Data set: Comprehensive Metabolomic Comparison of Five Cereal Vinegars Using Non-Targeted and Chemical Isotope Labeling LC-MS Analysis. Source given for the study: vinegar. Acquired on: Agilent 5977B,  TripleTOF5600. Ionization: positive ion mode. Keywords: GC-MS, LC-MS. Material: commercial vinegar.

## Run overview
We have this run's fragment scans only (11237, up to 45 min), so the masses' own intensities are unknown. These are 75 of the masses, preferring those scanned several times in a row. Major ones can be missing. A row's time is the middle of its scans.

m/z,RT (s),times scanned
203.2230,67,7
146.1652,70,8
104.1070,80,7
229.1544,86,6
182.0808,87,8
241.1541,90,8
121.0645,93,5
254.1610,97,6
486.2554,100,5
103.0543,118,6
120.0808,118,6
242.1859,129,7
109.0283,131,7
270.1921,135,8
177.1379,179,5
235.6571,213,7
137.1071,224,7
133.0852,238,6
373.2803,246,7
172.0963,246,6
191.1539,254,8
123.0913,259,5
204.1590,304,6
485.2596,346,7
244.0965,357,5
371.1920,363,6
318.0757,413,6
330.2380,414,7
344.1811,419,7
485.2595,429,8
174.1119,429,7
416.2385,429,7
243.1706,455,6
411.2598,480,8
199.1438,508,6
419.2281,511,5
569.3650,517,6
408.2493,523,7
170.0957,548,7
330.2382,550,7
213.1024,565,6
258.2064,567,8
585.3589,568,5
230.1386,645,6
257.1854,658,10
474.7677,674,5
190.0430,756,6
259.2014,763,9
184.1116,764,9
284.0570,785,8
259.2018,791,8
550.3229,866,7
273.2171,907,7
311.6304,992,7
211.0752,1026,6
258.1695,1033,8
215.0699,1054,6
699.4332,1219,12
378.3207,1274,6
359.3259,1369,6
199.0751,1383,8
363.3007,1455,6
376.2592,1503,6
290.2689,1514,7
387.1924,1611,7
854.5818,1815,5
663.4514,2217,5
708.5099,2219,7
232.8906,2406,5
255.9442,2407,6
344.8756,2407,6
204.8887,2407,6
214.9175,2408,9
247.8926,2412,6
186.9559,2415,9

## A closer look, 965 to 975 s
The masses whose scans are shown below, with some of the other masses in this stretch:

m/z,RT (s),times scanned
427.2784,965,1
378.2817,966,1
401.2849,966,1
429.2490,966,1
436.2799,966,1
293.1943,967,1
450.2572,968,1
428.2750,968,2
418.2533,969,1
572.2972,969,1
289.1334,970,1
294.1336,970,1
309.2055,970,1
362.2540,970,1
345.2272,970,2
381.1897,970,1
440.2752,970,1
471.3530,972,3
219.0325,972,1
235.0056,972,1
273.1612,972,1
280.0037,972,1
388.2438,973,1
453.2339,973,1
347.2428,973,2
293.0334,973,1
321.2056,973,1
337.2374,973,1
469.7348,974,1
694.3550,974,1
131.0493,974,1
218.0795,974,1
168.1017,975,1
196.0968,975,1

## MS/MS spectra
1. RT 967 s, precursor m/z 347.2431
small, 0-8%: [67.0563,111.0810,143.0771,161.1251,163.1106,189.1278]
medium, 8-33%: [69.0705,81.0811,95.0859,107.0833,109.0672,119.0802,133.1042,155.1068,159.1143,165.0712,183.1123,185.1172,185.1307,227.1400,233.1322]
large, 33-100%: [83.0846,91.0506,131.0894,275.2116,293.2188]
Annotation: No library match. Formula: undetermined. By mass alone: 95.0859 C7H11+, 83.0846 C6H11+, 69.0705 C5H9+.

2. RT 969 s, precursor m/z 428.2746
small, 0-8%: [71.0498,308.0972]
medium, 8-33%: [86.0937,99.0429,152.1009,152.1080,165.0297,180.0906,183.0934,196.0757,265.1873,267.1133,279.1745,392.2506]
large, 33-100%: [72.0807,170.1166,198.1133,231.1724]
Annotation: Best ion formula, uncertain: C21H38N3O6+.
Chance of each structure for C21H37N3O6 [M+H]+:
CC(C)CC(NC(=O)C(CO)NC(=O)C1CCCCC1)C(=O)NC(C(=O)O)C(C)C (0.38)
something else (0.62)
Annotated peaks:
279.1745 = C20H23O+
231.1724 = C14H21N3+•
198.1133 = C10H16NO3+
196.0757 = C13H10NO+
165.0297 = C7H5N2O3+
152.1080 = C9H14NO+
72.0807 = C4H10N+

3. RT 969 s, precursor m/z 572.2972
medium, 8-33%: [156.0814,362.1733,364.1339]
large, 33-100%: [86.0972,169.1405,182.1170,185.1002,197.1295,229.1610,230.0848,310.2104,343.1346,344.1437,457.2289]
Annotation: C29H40N5O7+; most likely C29H39N5O7 as [M+H]+. No structure assigned. What was isolated is the M+2 isotope of that ion.

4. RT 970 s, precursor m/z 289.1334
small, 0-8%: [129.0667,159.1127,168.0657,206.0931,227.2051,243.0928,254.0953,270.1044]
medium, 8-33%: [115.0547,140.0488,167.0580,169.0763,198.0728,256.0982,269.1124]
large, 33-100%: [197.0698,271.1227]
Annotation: C19H17N2O+; most likely C19H16N2O as [M+H]+. No structure assigned. A better scan would help confirm this.
Chance of each structure for C19H16N2O [M+H]+:
OC(Cc1ccccc1)c1nccc2c1[nH]c1ccccc12 (in silico) (0.15)
something else (0.85)
Annotated peaks:
271.1227 = C19H15N2+ (loss of H2O)
256.0982 = C18H12N2+•
254.0953 = C19H12N+ (loss of H2O + NH3)
169.0763 = C11H9N2+
140.0488 = C10H6N+
115.0547 = C9H7+

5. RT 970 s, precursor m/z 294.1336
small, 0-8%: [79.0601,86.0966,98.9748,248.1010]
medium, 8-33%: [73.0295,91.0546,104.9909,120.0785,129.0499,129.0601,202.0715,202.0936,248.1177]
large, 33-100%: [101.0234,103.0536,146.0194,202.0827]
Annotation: C15H20NO5+; most likely C15H19NO5 as [M+H]+. No structure assigned.
Chance of each structure for C15H19NO5 [M+H]+:
2-[(4-ethoxy-4-oxobutanoyl)amino]-3-phenylpropanoic acid, CCOC(=O)CCC(=O)NC(Cc1ccccc1)C(=O)O (0.13)
3-[(4-ethoxy-4-oxobutanoyl)amino]-2-phenylpropanoic acid, CCOC(=O)CCC(=O)NCC(C(=O)O)c1ccccc1 (0.11)
3-[3-[(4-ethoxy-4-oxobutanoyl)amino]phenyl]propanoic acid, CCOC(=O)CCC(=O)Nc1cccc(CCC(=O)O)c1 (0.07)
2-[(4-ethoxy-4-oxobutanoyl)amino]-3,5-dimethylbenzoic acid, CCOC(=O)CCC(=O)Nc1c(C)cc(C)cc1C(=O)O (0.04)
something else (0.65)
Annotated peaks:
202.0715 = C8H12NO5+ (loss of C7H8)
103.0536 = C8H7+
101.0234 = C4H5O3+
91.0546 = C7H7+
86.0966 = C5H12N+
73.0295 = C3H5O2+

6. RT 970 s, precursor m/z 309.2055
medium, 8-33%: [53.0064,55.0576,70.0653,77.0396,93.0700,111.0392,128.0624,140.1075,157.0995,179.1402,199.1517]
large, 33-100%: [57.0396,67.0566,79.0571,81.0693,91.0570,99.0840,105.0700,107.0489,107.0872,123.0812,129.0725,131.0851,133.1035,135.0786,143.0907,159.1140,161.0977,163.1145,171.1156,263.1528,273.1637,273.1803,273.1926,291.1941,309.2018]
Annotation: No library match. Formula: undetermined. By mass alone: 131.0851 C10H11+, 123.0812 C8H11O+, 105.0700 C8H9+, 93.0700 C7H9+, 77.0396 C6H5+, 70.0653 C4H8N+. Often a marker: 70.0653 (proline immonium); isomers are possible.

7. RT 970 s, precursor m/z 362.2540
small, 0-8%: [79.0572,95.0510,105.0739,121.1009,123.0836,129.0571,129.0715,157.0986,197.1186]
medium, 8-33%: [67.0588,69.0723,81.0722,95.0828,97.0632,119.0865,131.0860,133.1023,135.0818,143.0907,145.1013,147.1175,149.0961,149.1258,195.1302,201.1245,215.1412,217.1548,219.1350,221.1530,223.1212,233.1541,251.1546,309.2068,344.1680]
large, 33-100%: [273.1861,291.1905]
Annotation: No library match. Formula: undetermined. By mass alone: 147.1175 C11H15+, 145.1013 C11H13+, 133.1023 C10H13+, 131.0860 C10H11+, 121.1009 C9H13+, 119.0865 C9H11+.

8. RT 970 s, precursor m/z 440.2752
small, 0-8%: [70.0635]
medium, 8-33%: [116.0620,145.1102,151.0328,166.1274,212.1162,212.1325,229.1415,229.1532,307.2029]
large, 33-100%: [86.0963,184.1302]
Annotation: C22H38N3O6+; most likely C22H37N3O6 as [M+H]+. No structure assigned. A better scan would help confirm this.
Annotated peaks:
307.2029 = C17H27N2O3+
212.1325 = C14H16N2+•
212.1162 = C10H16N2O3+•
116.0620 = C9H8+•
86.0963 = C5H12N+

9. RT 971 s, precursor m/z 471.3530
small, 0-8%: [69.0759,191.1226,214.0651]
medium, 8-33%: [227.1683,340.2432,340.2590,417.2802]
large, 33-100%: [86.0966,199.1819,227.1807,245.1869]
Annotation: C24H47N4O5+; most likely C24H46N4O5 as [M+H]+. No structure assigned.
Annotated peaks:
340.2590 = C18H34N3O3+
245.1869 = C12H25N2O3+
227.1807 = C17H23+
199.1819 = C11H23N2O+
86.0966 = C5H12N+

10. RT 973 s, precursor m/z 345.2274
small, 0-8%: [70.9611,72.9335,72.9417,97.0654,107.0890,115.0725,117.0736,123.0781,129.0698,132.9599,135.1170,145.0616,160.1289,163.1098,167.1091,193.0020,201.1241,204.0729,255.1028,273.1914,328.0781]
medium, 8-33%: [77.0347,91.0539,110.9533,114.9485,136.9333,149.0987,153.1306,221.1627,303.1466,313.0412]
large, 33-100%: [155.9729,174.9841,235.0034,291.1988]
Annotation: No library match. Formula: undetermined. By mass alone: 129.0698 C10H9+, 97.0654 C6H9O+, 91.0539 C7H7+.

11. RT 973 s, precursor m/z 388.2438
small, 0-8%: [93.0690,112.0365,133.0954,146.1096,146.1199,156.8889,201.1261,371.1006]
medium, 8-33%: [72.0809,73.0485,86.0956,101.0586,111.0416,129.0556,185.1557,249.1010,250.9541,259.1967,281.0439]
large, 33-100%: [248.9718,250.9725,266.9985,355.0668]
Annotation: Likely siloxane background ion.

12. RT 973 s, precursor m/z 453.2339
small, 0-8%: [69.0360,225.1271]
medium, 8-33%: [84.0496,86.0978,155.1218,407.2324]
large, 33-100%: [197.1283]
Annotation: Best ion formula, uncertain: C21H33N4O7+.
Annotated peaks:
407.2324 = C20H31N4O5+ (loss of CH2O2)
225.1271 = C16H17O+
197.1283 = C10H17N2O2+

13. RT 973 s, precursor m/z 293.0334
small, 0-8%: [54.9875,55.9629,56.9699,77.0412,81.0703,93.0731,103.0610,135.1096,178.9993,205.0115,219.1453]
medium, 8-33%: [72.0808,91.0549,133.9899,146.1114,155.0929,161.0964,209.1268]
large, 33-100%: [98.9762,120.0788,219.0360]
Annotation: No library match. Formula: undetermined. By mass alone: 91.0549 C7H7+, 72.0808 C4H10N+. Often a marker: 91.0549 (benzyl or tropylium); isomers are possible.

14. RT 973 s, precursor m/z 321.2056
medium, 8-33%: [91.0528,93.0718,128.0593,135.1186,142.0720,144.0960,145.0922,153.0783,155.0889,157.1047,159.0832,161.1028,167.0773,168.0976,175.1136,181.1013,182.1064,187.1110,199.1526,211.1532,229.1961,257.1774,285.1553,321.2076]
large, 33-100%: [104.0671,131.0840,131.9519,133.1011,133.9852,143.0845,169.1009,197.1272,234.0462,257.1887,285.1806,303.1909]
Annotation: The ion is C19H29O4+. Some main peaks are unassigned, so the spectrum may be mixed.

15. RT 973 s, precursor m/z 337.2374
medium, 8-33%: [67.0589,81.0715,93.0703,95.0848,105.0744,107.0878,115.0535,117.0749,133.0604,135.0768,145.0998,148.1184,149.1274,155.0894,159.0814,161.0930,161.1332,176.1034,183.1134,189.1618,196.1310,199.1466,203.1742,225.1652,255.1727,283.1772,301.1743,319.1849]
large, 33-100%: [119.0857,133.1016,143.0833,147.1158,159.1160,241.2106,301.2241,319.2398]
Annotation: Best ion formula, uncertain: C20H33O4+.

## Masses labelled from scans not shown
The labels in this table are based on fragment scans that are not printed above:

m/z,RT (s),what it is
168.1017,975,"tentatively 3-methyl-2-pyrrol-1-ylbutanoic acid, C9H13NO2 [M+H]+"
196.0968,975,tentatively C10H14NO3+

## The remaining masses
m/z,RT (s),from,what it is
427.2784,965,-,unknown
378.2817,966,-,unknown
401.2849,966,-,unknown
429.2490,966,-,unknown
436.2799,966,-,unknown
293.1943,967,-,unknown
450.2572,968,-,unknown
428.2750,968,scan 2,tentatively C21H38N3O6+
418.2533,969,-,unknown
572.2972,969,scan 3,perhaps an isotope peak of C29H40N5O7+
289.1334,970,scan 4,probably C19H16N2O [M+H]+
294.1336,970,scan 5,probably C15H19NO5 [M+H]+
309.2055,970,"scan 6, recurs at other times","unknown (perhaps background, or a peak's tail)"
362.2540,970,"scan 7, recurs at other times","unknown (perhaps background, or a peak's tail)"
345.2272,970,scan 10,unknown
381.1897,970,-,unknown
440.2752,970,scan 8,probably C22H37N3O6 [M+H]+
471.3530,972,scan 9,probably C24H46N4O5 [M+H]+
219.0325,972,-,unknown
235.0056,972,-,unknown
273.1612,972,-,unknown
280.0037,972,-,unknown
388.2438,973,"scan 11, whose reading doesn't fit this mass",unknown
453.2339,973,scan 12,tentatively C21H33N4O7+
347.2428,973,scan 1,unknown
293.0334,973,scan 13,unknown
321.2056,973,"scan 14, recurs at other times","probably C19H29O4+ (the spectrum may be mixed) (perhaps background, or a peak's tail)"
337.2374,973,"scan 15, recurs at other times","tentatively C20H33O4+ (perhaps background, or a peak's tail)"
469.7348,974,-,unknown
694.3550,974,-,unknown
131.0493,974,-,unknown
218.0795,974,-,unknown